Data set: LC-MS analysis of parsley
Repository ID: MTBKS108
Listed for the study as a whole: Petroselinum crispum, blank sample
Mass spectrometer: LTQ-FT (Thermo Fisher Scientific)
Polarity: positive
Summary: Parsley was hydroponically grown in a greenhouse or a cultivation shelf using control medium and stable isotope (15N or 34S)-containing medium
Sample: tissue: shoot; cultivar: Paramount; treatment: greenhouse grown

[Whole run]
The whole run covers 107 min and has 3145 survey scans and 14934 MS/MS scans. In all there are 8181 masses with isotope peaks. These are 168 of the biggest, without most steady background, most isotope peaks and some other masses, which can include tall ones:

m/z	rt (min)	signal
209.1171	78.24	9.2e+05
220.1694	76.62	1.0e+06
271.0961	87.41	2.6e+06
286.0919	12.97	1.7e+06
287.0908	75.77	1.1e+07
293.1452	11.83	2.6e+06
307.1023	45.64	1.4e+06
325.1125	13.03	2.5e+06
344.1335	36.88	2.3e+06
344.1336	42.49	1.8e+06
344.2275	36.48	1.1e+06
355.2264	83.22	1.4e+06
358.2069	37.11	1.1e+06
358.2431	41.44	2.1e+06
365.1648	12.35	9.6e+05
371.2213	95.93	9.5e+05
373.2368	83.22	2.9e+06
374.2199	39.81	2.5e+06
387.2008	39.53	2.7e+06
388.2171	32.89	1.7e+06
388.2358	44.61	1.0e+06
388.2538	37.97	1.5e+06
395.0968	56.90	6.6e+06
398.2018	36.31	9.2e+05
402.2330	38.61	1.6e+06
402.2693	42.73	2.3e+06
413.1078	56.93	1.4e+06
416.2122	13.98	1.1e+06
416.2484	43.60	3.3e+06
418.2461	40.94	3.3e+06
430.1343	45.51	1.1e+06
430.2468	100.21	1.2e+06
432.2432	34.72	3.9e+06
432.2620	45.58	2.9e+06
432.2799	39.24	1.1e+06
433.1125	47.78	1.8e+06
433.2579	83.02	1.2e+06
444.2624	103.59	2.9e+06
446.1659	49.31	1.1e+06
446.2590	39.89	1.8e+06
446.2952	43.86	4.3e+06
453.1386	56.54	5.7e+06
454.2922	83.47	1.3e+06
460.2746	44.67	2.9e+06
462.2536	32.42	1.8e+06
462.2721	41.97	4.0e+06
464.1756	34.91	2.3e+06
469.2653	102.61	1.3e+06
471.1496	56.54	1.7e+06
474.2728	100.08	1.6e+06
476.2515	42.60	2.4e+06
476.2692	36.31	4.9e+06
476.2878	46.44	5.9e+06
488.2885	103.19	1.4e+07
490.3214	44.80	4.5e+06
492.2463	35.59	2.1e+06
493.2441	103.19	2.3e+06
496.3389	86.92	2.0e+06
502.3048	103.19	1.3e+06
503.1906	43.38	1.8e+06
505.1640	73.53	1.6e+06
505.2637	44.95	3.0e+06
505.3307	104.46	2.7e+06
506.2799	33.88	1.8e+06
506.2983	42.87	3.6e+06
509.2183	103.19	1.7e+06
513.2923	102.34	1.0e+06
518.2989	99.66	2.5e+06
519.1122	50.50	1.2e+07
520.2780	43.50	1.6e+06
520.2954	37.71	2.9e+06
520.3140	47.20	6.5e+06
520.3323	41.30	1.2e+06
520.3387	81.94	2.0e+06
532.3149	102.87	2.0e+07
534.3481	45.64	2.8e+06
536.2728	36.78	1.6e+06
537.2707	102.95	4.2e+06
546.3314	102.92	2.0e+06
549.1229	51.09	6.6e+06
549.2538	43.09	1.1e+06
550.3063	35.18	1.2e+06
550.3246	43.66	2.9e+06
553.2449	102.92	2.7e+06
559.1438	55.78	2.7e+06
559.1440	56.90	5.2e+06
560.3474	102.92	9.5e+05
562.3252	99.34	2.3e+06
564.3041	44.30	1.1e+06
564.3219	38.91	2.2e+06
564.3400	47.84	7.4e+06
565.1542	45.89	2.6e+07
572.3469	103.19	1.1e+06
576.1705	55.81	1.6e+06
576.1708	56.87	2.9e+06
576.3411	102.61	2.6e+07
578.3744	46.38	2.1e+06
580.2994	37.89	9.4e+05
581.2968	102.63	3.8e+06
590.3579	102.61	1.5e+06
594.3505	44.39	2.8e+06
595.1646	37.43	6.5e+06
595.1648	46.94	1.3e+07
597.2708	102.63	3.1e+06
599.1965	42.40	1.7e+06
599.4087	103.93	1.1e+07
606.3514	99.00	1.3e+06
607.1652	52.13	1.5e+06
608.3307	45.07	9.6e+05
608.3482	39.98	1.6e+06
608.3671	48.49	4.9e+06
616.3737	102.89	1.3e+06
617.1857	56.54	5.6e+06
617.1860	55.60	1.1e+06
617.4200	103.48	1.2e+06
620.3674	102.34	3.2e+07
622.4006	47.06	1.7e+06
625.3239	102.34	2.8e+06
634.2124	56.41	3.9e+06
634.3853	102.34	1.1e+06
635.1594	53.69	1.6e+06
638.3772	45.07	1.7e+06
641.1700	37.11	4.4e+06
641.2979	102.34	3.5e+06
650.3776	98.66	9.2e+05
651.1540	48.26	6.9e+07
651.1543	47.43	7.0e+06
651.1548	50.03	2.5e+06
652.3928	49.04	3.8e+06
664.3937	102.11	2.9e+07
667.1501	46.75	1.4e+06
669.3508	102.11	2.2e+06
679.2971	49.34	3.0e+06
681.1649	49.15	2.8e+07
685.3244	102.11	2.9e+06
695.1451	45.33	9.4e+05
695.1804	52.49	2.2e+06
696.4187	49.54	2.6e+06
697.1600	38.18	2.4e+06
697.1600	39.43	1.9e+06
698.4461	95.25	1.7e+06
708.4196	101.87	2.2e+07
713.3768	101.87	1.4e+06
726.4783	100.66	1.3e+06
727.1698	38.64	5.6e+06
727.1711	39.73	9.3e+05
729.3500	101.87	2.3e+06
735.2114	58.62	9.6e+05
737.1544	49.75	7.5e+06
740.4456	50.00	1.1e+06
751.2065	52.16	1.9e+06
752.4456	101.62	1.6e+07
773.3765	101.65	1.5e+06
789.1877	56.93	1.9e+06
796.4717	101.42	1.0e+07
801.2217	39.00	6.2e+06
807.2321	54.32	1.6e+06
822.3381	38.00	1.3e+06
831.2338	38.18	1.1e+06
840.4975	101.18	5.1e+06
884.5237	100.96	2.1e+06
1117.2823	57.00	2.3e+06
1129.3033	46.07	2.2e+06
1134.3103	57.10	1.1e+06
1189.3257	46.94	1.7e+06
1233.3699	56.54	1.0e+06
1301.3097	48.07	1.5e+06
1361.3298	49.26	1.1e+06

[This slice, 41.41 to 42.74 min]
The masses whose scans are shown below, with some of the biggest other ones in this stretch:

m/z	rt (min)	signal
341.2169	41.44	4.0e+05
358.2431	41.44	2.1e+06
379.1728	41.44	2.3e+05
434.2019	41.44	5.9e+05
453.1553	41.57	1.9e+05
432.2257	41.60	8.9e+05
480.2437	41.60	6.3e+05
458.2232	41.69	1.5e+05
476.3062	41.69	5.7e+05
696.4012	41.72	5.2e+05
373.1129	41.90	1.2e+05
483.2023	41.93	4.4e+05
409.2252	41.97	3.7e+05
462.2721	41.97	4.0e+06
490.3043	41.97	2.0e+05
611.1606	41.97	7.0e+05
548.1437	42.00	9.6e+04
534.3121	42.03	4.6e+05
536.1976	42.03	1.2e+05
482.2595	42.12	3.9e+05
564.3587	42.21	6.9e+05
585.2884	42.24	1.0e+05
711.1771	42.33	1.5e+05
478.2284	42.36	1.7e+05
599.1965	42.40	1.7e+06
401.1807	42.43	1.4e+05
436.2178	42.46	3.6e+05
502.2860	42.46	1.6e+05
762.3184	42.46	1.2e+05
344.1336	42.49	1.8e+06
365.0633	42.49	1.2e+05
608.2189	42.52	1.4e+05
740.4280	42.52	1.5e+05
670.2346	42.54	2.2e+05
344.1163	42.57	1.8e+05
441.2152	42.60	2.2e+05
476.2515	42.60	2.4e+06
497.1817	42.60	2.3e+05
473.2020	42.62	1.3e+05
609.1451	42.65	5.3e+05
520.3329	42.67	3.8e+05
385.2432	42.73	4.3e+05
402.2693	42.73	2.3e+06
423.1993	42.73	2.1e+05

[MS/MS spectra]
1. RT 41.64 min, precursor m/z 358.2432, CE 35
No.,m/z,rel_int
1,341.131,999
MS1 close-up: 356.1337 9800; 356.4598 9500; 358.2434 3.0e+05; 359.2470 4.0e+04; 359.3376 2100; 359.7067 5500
Ion formula probably C15H36NO8+. This ion alone may not settle the call. Much of the strong signal is not assigned to this ion.

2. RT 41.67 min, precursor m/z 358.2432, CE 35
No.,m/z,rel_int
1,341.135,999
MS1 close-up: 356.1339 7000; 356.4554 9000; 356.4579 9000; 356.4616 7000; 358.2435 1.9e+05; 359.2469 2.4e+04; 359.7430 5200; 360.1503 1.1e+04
Ion formula probably C15H36NO8+. This ion alone may not settle the call. Much of the strong signal is not assigned to this ion.

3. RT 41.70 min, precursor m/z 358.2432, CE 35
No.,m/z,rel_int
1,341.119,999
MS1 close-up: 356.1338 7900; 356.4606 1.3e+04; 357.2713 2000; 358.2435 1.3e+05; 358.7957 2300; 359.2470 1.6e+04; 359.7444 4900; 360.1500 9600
Ion formula probably C15H36NO8+. This ion alone may not settle the call. Much of the strong signal is not assigned to this ion.

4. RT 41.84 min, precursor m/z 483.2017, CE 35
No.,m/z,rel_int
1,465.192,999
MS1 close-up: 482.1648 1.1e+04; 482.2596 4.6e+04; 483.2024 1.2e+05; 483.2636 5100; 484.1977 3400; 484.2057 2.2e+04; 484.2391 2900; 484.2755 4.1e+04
Precursor loses H2O to 465.192. Ranked ion formulas (unconfirmed): C28H27N4O4+ 0.68. The first would be C28H26N4O4 as [M+H]+.

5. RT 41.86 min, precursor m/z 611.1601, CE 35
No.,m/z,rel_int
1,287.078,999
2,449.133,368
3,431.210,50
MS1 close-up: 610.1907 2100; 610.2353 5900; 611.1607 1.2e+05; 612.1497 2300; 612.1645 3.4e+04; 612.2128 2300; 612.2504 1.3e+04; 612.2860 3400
Ion formula probably C27H31O16+. A better scan would help confirm this.

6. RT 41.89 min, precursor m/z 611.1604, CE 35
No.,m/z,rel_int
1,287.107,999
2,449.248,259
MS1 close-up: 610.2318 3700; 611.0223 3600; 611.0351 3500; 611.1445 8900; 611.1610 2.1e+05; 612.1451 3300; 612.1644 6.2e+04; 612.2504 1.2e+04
The ion is C27H31O16+. A better scan would help confirm this. (p = 0.98).
Ranked candidates for C27H30O16 [M+H]+: Cyanidin-3,5-di-O-glucoside, [O-]c1cc(-c2[o+]c3cc(O)cc(OC4OC(CO)C(O)C(O)C4O)c3cc2OC2OC(CO)C(O)C(O)C2O)ccc1O 0.24; Cyanidin-3-O-sophoroside, [O-]c1cc(-c2[o+]c3cc(O)cc(O)c3cc2OC2OC(CO)C(O)C(O)C2OC2OC(CO)C(O)C(O)C2O)ccc1O 0.05; Luteolin-7,3'-di-O-glucoside, O=c1cc(-c2ccc(O)c(OC3OC(CO)C(O)C(O)C3O)c2)oc2cc(OC3OC(CO)C(O)C(O)C3O)cc(O)c12 0.03; something else 0.68
Peak assignments: 287.107: C20H15O2+

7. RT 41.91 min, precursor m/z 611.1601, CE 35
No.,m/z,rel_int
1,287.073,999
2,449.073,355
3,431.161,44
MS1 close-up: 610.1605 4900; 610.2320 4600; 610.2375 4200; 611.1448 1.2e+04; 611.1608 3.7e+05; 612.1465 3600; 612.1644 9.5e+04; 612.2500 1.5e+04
The ion is C27H31O16+. A better scan would help confirm this.

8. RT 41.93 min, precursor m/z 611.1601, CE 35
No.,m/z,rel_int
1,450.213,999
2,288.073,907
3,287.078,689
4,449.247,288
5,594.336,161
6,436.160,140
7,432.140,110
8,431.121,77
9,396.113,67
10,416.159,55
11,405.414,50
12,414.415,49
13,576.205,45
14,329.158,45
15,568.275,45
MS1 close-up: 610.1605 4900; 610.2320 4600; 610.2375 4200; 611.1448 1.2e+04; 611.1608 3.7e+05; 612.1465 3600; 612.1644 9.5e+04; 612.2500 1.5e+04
Ion formula probably C27H31O16+. A better scan would help confirm this. Much of the strong signal is not assigned to this ion.

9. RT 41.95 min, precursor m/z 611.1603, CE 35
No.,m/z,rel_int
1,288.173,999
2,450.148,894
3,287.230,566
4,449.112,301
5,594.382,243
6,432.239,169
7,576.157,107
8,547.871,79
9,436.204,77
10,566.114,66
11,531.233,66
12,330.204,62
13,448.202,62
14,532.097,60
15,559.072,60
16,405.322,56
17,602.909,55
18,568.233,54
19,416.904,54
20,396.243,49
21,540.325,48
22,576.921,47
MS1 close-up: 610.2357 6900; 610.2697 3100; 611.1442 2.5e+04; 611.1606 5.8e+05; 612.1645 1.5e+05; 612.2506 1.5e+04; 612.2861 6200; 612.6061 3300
Ion formula probably C27H31O16+. A better scan would help confirm this.

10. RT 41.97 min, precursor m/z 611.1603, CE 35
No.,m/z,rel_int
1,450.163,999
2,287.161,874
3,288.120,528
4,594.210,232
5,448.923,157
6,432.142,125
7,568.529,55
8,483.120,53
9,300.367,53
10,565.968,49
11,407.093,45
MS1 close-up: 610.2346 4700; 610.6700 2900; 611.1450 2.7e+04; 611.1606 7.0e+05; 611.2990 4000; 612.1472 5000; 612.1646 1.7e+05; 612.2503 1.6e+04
Ion formula probably C27H31O16+. A better scan would help confirm this.

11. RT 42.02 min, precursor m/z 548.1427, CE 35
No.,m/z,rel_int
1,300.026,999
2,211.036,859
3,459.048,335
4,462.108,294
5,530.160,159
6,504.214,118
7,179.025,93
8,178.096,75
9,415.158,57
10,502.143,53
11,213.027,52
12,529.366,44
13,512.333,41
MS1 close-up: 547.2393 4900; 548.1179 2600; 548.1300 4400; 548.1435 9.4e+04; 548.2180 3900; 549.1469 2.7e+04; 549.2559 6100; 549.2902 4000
Unknown.

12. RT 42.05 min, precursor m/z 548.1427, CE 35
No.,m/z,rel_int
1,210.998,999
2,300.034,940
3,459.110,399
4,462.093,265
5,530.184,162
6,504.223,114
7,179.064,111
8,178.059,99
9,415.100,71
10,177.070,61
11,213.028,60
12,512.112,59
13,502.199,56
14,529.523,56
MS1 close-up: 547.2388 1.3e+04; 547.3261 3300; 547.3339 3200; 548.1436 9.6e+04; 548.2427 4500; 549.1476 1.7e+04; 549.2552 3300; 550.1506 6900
Not annotated.

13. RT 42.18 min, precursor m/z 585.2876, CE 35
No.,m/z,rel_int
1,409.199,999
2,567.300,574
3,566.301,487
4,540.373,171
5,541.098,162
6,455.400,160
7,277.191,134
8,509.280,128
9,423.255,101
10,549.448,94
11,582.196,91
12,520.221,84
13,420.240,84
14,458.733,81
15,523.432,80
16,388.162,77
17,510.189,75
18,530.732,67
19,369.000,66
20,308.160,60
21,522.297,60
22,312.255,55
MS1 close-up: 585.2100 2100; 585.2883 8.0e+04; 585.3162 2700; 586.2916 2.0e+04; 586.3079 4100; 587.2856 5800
Ion formula probably C24H50KO13+. This ion alone may not settle the call. Much of the strong signal is not assigned to this ion.

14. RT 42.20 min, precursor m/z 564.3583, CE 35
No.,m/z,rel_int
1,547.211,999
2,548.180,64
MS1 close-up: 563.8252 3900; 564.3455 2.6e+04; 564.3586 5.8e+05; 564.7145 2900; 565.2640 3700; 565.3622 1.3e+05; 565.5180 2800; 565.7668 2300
The ion is C24H54NO13+. A better scan would help confirm this. Much of the strong signal is not assigned to this ion.

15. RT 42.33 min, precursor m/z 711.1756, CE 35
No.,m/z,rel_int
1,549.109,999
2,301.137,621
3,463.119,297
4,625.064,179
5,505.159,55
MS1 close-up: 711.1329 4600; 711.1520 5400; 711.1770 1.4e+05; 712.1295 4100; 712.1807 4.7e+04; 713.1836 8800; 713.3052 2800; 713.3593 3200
Ranked ion formulas (unconfirmed): C25H36N4O18P+ 0.10.

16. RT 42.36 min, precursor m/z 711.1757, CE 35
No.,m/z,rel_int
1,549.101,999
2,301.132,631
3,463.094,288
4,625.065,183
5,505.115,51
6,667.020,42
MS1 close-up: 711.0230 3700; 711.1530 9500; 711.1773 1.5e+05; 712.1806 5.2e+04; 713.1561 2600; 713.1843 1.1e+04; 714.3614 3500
Ranked ion formulas (unconfirmed): C25H36N4O18P+ 0.13.

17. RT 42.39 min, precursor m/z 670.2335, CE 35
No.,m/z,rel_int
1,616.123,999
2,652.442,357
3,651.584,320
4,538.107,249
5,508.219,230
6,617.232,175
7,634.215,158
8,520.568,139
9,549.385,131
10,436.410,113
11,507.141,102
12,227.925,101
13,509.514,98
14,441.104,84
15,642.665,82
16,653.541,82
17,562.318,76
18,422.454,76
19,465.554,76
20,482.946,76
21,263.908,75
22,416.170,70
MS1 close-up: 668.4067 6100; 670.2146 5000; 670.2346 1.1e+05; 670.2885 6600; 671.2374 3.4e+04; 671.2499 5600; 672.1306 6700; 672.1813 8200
Ion formula probably C30H40NO16+. Much of the strong signal is not assigned to this ion.

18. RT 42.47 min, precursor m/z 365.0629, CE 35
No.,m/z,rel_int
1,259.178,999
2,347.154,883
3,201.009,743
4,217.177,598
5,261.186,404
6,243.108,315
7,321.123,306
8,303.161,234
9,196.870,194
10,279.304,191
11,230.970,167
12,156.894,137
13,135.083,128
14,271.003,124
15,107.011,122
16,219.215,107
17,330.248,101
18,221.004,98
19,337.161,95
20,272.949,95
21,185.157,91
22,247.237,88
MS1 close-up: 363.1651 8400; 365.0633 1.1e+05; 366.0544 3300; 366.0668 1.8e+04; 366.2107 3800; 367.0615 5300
Ion formula probably C15H18KO8+. This ion alone may not settle the call. Much of the strong signal is not assigned to this ion.

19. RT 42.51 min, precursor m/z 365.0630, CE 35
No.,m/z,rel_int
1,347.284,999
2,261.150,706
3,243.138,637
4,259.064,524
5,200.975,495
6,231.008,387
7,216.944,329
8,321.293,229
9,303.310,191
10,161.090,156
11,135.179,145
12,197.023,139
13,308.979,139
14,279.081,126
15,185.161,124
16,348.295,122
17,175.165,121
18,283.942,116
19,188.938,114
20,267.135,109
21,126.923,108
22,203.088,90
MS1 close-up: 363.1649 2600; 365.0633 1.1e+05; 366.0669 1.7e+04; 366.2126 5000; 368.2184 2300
Ion formula probably C18H14NaO7+. Much of the strong signal is not assigned to this ion.

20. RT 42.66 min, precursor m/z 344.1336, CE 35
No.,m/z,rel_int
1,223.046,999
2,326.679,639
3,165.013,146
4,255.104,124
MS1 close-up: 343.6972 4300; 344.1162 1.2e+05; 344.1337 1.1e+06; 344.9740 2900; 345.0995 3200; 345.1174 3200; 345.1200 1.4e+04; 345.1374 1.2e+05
The ion is C15H22NO8+. A better scan would help confirm this.

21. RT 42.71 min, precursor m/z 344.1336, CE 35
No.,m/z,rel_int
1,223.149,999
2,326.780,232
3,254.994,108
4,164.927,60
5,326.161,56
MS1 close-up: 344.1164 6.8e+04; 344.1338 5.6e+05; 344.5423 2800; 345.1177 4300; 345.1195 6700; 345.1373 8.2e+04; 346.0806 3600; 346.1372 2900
The ion is C15H22NO8+. A better scan would help confirm this. Much of the strong signal is not assigned to this ion.

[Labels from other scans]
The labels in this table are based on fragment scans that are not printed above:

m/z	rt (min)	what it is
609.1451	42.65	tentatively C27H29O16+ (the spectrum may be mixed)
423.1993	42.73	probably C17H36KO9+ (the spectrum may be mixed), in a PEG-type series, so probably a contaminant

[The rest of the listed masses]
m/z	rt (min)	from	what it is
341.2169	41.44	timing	probably [M+H]+ of the molecule that gives 358.2431 (tentatively C15H32O8), in a PEG-type series, so probably a contaminant
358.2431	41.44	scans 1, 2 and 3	tentatively C15H36NO8+ (the spectrum may be mixed), which with 341.2169 and 379.1728 fits [M+NH4]+ of C15H32O8, in a PEG-type series, so probably a contaminant
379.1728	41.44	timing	probably [M+K]+ of the molecule that gives 358.2431 (tentatively C15H32O8), in a PEG-type series, so probably a contaminant
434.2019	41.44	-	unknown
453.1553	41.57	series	likely an ethoxylated polymer, in a series 44.026 Da apart in neutral mass
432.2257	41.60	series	likely an ethoxylated polymer, in a series 44.026 Da apart in neutral mass
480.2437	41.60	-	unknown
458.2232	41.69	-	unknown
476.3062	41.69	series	likely an ethoxylated polymer, in a series 44.026 Da apart in neutral mass
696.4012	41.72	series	likely an ethoxylated polymer, in a series 44.026 Da apart in neutral mass
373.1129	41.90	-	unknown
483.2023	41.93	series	likely an ethoxylated polymer, in a series 44.026 Da apart in neutral mass
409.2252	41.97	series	likely an ethoxylated polymer, in a series 44.026 Da apart in neutral mass
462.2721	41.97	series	likely an ethoxylated polymer, in a series 44.026 Da apart in neutral mass
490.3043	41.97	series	likely an ethoxylated polymer, in a series 44.026 Da apart in neutral mass
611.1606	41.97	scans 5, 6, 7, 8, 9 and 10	tentatively C27H31O16+
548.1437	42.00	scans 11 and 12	unknown
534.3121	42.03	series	likely an ethoxylated polymer, in a series 44.026 Da apart in neutral mass
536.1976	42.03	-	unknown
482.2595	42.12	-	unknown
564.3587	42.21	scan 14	probably C24H54NO13+ (the spectrum may be mixed), in a PEG-type series, so probably a contaminant
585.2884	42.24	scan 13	tentatively C24H50KO13+ (the spectrum may be mixed), in a PEG-type series, so probably a contaminant
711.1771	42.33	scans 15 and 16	unknown
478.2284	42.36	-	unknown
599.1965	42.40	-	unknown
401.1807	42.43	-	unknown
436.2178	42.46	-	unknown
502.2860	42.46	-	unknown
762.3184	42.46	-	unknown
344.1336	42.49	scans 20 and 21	probably C15H22NO8+
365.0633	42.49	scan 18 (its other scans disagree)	tentatively C15H18KO8+ (the spectrum may be mixed)
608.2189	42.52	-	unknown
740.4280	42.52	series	likely an ethoxylated polymer, in a series 44.026 Da apart in neutral mass
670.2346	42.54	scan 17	tentatively C30H40NO16+ (the spectrum may be mixed)
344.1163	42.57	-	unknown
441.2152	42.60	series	likely an ethoxylated polymer, in a series 44.026 Da apart in neutral mass
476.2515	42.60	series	likely an ethoxylated polymer, in a series 44.026 Da apart in neutral mass
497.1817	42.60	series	likely an ethoxylated polymer, in a series 44.026 Da apart in neutral mass
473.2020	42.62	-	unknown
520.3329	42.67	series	likely an ethoxylated polymer, in a series 44.026 Da apart in neutral mass
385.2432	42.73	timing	probably [M+H]+ of the molecule that gives 423.1993 (C17H36O9), in a PEG-type series, so probably a contaminant
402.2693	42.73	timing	probably [M+NH4]+ of the molecule that gives 423.1993 (C17H36O9), in a PEG-type series, so probably a contaminant

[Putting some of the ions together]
- At 41.44 min, 3 masses probably come from one molecule, C15H32O8, in a PEG-type series, so probably a contaminant: 358.2431 [M+NH4]+, 341.2169 [M+H]+ and 379.1728 [M+K]+.
- At 42.73 min, 3 masses probably come from one molecule, C17H36O9, in a PEG-type series, so probably a contaminant: 423.1993 [M+K]+, 385.2432 [M+H]+ and 402.2693 [M+NH4]+.